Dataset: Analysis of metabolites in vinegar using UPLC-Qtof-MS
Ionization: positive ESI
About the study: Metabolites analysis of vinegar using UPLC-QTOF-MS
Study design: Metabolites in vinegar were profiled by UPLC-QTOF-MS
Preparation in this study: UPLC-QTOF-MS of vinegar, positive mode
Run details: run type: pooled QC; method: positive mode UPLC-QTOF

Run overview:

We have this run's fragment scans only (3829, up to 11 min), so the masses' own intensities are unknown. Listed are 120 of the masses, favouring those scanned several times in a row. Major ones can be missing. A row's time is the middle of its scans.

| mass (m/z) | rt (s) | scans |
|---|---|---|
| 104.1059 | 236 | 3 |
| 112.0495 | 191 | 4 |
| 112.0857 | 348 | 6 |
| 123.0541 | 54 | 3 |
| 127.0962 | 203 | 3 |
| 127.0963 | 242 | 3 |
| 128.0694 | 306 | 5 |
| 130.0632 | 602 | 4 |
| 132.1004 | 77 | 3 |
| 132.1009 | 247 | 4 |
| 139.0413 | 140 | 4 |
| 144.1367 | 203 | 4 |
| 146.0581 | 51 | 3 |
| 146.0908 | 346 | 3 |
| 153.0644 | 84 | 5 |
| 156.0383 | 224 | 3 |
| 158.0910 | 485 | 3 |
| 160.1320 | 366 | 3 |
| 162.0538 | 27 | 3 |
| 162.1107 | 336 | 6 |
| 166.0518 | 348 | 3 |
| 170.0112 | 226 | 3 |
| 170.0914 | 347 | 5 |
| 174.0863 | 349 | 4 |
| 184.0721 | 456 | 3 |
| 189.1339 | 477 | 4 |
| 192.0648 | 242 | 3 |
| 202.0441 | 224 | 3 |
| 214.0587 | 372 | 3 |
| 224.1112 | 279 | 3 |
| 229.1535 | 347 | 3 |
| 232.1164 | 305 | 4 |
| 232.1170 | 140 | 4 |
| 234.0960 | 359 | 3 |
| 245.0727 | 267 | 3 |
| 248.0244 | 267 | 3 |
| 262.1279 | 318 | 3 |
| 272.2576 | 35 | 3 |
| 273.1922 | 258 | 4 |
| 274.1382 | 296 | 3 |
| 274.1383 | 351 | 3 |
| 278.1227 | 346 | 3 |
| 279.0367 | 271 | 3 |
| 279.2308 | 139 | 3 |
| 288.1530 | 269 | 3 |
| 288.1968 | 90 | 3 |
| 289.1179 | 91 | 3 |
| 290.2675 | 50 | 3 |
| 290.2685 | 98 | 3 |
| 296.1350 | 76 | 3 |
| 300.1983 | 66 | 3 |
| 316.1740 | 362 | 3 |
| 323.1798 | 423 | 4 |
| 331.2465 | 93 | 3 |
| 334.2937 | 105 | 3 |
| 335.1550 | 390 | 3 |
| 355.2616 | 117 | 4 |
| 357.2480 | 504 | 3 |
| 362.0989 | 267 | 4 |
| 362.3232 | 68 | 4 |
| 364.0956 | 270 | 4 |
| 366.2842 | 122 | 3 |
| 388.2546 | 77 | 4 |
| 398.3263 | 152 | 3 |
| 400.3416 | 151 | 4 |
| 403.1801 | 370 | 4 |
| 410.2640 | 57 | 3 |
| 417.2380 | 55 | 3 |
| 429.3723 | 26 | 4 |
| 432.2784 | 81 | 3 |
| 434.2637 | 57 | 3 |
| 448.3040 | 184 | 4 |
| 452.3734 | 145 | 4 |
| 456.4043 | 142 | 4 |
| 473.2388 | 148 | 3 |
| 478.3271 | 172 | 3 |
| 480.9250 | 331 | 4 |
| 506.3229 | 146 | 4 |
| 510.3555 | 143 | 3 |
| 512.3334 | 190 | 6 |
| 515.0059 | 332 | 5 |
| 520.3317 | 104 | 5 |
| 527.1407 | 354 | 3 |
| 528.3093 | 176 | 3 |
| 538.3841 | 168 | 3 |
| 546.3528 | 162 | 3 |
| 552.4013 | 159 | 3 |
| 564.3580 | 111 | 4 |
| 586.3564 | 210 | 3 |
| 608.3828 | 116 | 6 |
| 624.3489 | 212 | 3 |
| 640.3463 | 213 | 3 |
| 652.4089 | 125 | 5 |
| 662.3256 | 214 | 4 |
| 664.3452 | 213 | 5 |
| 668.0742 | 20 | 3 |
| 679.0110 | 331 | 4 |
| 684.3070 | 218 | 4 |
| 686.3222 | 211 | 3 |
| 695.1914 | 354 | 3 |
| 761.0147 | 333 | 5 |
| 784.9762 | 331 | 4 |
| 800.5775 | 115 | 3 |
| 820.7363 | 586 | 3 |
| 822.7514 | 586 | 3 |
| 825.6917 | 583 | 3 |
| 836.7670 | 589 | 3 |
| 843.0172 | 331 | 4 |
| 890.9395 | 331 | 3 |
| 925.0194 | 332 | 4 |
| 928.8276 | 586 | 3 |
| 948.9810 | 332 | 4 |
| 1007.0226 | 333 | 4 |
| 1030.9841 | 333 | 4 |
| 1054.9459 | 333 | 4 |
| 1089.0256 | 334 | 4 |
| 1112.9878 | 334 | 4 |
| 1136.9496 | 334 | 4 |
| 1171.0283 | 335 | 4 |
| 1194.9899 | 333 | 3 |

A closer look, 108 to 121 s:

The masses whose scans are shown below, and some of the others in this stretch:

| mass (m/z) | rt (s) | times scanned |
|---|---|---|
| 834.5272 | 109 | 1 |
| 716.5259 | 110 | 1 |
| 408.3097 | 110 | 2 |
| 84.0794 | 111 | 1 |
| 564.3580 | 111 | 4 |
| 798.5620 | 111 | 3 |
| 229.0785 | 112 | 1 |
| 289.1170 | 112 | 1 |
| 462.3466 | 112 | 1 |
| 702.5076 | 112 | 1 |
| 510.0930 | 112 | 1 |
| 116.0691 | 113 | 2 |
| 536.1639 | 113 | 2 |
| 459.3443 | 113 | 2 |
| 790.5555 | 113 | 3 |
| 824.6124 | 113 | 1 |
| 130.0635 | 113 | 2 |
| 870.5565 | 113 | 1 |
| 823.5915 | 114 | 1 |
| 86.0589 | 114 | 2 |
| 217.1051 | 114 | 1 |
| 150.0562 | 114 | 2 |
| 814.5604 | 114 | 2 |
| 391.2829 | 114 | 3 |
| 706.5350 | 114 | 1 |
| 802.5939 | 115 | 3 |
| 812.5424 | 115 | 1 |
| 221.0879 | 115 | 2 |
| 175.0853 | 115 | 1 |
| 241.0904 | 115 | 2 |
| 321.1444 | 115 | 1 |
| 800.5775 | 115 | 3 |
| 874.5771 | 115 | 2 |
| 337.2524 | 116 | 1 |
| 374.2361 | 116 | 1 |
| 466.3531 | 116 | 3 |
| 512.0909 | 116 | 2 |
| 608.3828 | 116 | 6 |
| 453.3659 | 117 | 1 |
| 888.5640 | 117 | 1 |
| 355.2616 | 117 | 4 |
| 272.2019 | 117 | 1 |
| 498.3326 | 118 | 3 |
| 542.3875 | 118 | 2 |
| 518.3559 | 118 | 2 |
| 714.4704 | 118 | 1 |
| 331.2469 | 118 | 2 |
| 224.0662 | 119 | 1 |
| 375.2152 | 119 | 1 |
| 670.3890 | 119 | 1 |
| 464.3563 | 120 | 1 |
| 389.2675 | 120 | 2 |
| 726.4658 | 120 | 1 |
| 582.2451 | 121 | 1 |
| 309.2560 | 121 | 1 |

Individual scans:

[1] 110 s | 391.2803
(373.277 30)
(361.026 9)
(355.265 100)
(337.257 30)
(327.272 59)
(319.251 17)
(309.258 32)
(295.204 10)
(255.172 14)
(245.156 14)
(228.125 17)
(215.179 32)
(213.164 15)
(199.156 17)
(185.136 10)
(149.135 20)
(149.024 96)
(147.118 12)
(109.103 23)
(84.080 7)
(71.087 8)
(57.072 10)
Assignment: The ion is C24H39O4+. Confidence 0.94. Likely class: Steroids and steroid derivatives.
Assigned peaks:
- 71.087 C5H11+
- 149.024 C8H5O3+
- 213.164 C16H21+
- 215.179 C16H23+
- 295.204 C21H27O+
- 309.258 C23H33+
- 355.265 C24H35O2+ (loss of 2 H2O)

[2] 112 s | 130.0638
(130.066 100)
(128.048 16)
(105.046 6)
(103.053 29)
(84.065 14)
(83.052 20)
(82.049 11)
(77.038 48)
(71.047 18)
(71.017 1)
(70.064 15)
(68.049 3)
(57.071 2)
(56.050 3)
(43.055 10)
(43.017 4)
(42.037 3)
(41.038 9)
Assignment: The ion is C9H8N+. Possibly formed in the source.

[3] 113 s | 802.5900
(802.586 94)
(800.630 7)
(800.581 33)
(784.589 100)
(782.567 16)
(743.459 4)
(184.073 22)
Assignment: Tentatively the lipid PC 36:2;O (C44H84NO9P, [M+H]+). Confidence 0.57.
Assigned peaks:
- 784.589 C44H83NO8P+ (loss of H2O)
- 802.586 C44H85NO9P+ (precursor)

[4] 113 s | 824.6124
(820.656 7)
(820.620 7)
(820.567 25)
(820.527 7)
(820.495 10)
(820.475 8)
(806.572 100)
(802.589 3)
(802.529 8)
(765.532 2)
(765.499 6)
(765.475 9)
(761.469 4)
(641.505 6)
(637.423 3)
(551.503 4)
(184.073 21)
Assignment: Tentative composition C47H87NO8P+.

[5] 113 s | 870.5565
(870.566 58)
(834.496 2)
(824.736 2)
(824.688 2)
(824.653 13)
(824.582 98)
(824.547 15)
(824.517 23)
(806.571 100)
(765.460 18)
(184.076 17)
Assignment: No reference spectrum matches. No confident formula. Precursor loses CH2O2 to 824.547, C2H6O to 824.517.

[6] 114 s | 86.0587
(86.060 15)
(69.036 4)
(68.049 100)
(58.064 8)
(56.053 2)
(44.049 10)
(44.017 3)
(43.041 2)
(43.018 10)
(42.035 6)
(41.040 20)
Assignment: The ion is C4H8NO+. Confidence 1.00.
Assigned peaks:
- 41.040 C3H5+ (loss of CH3NO)
- 42.035 C2H4N+ (loss of C2H4O)
- 43.018 C2H3O+ (loss of C2H5N)
- 44.049 C2H6N+ (loss of C2H2O)
- 58.064 C3H8N+ (loss of CO)
- 68.049 C4H6N+ (loss of H2O)
- 86.060 C4H8NO+ (precursor)

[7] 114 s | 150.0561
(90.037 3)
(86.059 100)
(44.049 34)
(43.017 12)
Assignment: C5H12NO2S+; most likely C5H11NO2S as [M+H]+. No structure assigned. Confidence 0.99.
Assigned peaks:
- 43.017 C2H3O+
- 44.049 C2H6N+
- 86.059 C4H8NO+ (loss of CH4OS)

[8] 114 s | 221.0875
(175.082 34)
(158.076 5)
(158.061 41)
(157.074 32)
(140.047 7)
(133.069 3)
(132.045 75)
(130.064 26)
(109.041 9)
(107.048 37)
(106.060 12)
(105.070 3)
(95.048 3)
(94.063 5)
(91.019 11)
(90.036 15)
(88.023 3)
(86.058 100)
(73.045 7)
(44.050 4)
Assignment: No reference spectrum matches. No confident formula. Precursor loses CH2O2 to 175.082. Low-mass fragments fit 86.058 C4H8NO+.

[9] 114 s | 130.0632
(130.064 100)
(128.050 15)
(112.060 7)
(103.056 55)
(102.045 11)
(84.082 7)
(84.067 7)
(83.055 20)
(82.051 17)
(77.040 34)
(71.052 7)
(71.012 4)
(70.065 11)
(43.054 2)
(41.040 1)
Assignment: The ion is C9H8N+. Possibly formed in the source.

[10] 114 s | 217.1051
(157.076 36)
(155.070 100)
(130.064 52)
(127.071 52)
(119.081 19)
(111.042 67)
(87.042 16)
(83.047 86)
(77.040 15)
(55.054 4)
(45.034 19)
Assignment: Tentative composition C9H14N4NaO+. Confidence 0.66.
Assigned peaks:
- 45.034 C2H5O+
- 55.054 C4H7+

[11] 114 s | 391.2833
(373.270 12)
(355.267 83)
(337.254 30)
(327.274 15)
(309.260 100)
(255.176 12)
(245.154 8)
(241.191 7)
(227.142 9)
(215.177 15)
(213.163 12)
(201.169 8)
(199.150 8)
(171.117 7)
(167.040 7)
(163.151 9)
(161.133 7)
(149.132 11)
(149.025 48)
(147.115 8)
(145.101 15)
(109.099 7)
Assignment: C24H39O4+; most likely C24H38O4 as [M+H]+. No structure assigned. Confidence 0.93. Likely class: Steroids and steroid derivatives.
Possible structures for C24H38O4 [M+H]+ (probability):
- 12-Ketolithocholic acid, CC(CCC(=O)O)C1CCC2C3CCC4CC(O)CCC4(C)C3CC(=O)C12C, p=14%
- 7beta-Hydroxy-12-oxo-5beta-cholan-24-oic Acid, CC(CCC(=O)O)C1CCC2C3C(O)CC4CCCCC4(C)C3CC(=O)C12C, p=5%
- CC(CC(O)C(=O)O)C1CCC2C3CCC4CCCCC4(C)C3CC(=O)C12C, p=3%
- something else, p=78%
Assigned peaks:
- 109.099 C8H13+
- 145.101 C11H13+
- 147.115 C11H15+
- 149.132 C11H17+
- 161.133 C12H17+
- 171.117 C13H15+
- 213.163 C16H21+
- 215.177 C16H23+
- 241.191 C18H25+
- 245.154 C16H21O2+
- 309.260 C23H33+
- 337.254 C24H33O+ (loss of 3 H2O)
- 373.270 C24H37O3+ (loss of H2O)

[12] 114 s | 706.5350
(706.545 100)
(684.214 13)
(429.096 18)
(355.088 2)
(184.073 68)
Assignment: [M+H]+ of PC 30:0, C38H76NO8P (rule-based lipid annotation).

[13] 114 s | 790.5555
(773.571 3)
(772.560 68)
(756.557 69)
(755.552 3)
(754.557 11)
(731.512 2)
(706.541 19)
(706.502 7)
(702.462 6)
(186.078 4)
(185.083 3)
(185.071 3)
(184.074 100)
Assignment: Tentative composition C42H81NO10P+.

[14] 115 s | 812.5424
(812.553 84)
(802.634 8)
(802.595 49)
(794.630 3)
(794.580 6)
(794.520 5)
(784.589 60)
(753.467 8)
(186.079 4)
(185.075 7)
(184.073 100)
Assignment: C44H79NO10P+; most likely C44H78NO10P as [M+H]+. No structure assigned.

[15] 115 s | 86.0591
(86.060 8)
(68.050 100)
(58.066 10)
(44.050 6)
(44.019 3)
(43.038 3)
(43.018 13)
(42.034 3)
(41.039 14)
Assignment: The ion is C4H8NO+. Confidence 1.00.
Assigned peaks:
- 41.039 C3H5+ (loss of CH3NO)
- 43.018 C2H3O+ (loss of C2H5N)
- 44.050 C2H6N+ (loss of C2H2O)
- 58.066 C3H8N+ (loss of CO)
- 68.050 C4H6N+ (loss of H2O)
- 86.060 C4H8NO+ (precursor)

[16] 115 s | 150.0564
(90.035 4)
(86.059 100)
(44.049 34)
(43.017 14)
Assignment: C5H12NO2S+; most likely C5H11NO2S as [M+H]+. No structure assigned. Confidence 0.99.
Assigned peaks:
- 43.017 C2H3O+
- 44.049 C2H6N+
- 86.059 C4H8NO+ (loss of CH4OS)

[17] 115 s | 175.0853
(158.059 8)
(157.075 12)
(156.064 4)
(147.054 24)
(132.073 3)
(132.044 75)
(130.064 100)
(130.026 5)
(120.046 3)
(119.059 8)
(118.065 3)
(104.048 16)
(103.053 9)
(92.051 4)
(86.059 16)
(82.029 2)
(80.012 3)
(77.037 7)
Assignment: The ion is C10H11N2O+. Confidence 1.00.
Assigned peaks:
- 77.037 C6H5+ (loss of C4H6N2O)
- 86.059 C4H8NO+ (loss of C6H3N)
- 92.051 C6H6N+ (loss of C4H5NO)
- 103.053 C8H7+ (loss of C2H4N2O)
- 104.048 C7H6N+ (loss of C3H5NO)
- 119.059 C7H7N2+ (loss of C3H4O)
- 130.064 C9H8N+ (loss of CH3NO)
- 132.044 C8H6NO+ (loss of C2H5N)
- 147.054 C8H7N2O+ (loss of C2H4)
- 157.075 C10H9N2+ (loss of H2O)
- 158.059 C10H8NO+ (loss of NH3)

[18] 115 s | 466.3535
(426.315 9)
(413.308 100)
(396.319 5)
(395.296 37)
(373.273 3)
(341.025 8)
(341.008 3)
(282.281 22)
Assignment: The ion is C27H48NO5+. Confidence 0.99. Likely class: Steroids and steroid derivatives.
Assigned peaks:
- 282.281 C18H36NO+
- 395.296 C27H39O2+
- 413.308 C27H41O3+ (loss of 2 H2O + NH3)
- 426.315 C24H44NO5+ (loss of C3H4)

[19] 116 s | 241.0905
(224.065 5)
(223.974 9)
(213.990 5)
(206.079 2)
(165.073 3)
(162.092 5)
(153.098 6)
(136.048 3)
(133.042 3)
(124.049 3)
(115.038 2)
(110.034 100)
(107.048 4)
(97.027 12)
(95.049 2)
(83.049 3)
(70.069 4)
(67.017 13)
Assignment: [M+H-H2O]+ of C9H14N4O5; best candidate, uncertain: Acadesine, NC(=O)c1ncn(C2OC(CO)C(O)C2O)c1N. Confidence 0.56.
Possible structures for C9H14N4O5 [M+H-H2O]+ (probability):
- Acadesine, NC(=O)c1ncn(C2OC(CO)C(O)C2O)c1N, p=56%
- something else, p=44%
Assigned peaks:
- 67.017 C4H3O+
- 97.027 C5H5O2+
- 107.048 C7H7O+
- 110.034 C4H4N3O+
- 224.065 C9H10N3O4+ (loss of NH3)

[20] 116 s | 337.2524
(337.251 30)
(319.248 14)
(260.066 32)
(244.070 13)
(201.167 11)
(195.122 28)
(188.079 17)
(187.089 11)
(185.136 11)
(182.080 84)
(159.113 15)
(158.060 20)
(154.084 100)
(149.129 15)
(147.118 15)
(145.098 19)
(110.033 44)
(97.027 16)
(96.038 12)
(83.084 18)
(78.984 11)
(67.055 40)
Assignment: Tentative composition C24H33O+. Another ion of the same compound would help confirm this. Some main peaks are unassigned, so the spectrum may be mixed.

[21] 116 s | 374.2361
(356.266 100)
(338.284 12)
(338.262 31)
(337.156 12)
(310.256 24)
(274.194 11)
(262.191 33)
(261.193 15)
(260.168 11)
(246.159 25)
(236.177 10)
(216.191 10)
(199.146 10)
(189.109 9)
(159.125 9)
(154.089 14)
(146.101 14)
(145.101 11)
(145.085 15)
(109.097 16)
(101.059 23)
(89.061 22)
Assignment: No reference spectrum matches. No confident formula. Precursor loses HCl to 338.262. Low-mass fragments fit 89.061 C4H9O2+. Possible markers: 89.061 (polyethylene glycol unit).

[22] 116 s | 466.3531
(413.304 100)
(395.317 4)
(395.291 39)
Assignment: The ion is C27H48NO5+. Confidence 0.98. Likely class: Steroids and steroid derivatives.
Possible structures for C27H44O5 [M+NH4]+ (probability):
- 7beta,12alpha-Dihydroxy-3-oxo-5beta-cholestan-26-oic acid, CC(CCCC(C)C1CCC2C3C(O)CC4CC(=O)CCC4(C)C3CC(O)C12C)C(=O)O, p=6%
- C=CCC(CC(C)C1CCC2C3C(O)CC4CC(O)CCC4(C)C3CC(O)C12C)C(=O)O, p=4%
- something else, p=90%
Assigned peaks:
- 395.291 C27H39O2+
- 413.304 C27H41O3+ (loss of 2 H2O + NH3)

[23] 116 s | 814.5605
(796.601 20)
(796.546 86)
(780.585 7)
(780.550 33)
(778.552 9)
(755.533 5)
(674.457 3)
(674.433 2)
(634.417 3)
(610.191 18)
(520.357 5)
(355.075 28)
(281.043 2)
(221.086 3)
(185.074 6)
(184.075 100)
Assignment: Tentative composition C44H81NO10P+. Confidence 0.83. Likely class: Glycerophospholipids.
Assigned peaks:
- 796.546 C44H79NO9P+ (loss of H2O)

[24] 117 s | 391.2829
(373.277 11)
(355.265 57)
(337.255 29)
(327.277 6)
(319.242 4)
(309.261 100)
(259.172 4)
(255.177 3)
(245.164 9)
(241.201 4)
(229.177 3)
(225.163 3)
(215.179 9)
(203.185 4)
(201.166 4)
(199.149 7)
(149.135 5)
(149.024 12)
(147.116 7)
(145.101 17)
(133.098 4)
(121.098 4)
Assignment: The ion is C24H39O4+. A better scan would help confirm this. Confidence 0.92.
Assigned peaks:
- 145.101 C11H13+
- 147.116 C11H15+
- 149.024 C8H5O3+
- 199.149 C15H19+
- 215.179 C16H23+
- 319.242 C24H31+
- 337.255 C24H33O+ (loss of 3 H2O)
- 355.265 C24H35O2+ (loss of 2 H2O)

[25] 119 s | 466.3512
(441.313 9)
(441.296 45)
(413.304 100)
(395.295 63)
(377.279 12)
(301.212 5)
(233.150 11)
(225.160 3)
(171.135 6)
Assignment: C27H48NO5+; most likely C27H44O5 as [M+NH4]+. No structure assigned. Confidence 0.89. Likely class: Steroids and steroid derivatives.
Possible structures for C27H44O5 [M+NH4]+ (probability):
- 7beta,12alpha-Dihydroxy-3-oxo-5beta-cholestan-26-oic acid, CC(CCCC(C)C1CCC2C3C(O)CC4CC(=O)CCC4(C)C3CC(O)C12C)C(=O)O, p=13%
- something else, p=87%
Assigned peaks:
- 233.150 C15H21O2+
- 377.279 C27H37O+
- 395.295 C27H39O2+
- 413.304 C27H41O3+ (loss of 2 H2O + NH3)

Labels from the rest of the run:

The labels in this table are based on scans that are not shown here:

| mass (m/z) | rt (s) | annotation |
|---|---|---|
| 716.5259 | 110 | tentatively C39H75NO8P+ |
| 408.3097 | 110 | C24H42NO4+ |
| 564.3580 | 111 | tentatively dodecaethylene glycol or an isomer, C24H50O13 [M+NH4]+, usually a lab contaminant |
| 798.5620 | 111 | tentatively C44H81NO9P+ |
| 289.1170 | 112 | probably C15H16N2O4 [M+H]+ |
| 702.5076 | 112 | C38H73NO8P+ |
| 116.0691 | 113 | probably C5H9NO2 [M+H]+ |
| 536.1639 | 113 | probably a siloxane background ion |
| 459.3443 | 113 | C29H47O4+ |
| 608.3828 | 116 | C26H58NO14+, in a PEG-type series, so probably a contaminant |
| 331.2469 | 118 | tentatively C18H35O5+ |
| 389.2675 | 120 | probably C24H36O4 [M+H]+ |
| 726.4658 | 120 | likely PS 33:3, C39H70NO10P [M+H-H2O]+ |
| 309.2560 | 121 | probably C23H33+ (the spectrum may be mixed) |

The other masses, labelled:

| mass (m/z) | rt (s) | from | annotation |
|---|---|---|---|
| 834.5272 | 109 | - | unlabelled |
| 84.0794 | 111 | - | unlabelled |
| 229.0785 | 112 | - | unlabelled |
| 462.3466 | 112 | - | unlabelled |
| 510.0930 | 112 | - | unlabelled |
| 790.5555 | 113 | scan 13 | tentatively C42H81NO10P+ |
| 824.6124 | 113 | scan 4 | tentatively C47H87NO8P+ |
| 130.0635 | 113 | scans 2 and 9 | probably C9H8N+ |
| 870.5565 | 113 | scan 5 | unlabelled |
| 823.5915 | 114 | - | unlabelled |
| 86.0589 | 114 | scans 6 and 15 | C4H8NO+ |
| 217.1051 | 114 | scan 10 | tentatively C9H14N4NaO+ |
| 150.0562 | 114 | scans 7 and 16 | probably C5H11NO2S [M+H]+ |
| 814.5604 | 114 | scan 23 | tentatively C44H81NO10P+ |
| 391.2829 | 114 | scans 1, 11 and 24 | probably C24H38O4 [M+H]+ |
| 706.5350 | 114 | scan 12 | PC 30:0, C38H76NO8P [M+H]+ |
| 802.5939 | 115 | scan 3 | tentatively PC 36:2;O, C44H84NO9P [M+H]+ |
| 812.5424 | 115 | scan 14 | probably C44H78NO10P [M+H]+ |
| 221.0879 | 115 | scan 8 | unlabelled |
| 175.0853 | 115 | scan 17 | C10H11N2O+ |
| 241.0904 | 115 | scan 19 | tentatively Acadesine, C9H14N4O5 [M+H-H2O]+ |
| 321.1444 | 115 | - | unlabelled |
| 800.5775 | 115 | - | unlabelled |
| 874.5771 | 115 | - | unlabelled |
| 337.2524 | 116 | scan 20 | tentatively C24H33O+ (the spectrum may be mixed) |
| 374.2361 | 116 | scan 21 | unlabelled |
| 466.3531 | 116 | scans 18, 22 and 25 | probably C27H44O5 [M+NH4]+ |
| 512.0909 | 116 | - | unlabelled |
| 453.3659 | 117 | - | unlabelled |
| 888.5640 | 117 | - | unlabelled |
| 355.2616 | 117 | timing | probably [M+H-2H2O]+ of the molecule that gives 391.2829 (C24H38O4) |
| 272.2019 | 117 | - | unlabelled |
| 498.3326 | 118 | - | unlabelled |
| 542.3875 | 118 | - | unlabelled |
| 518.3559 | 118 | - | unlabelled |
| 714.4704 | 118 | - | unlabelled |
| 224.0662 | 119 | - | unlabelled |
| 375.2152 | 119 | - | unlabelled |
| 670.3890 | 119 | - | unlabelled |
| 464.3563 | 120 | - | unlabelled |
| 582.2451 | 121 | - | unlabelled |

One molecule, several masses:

- At 114 s, 2 masses probably come from one molecule, C24H38O4: 391.2829 [M+H]+ and 355.2616 [M+H-2H2O]+.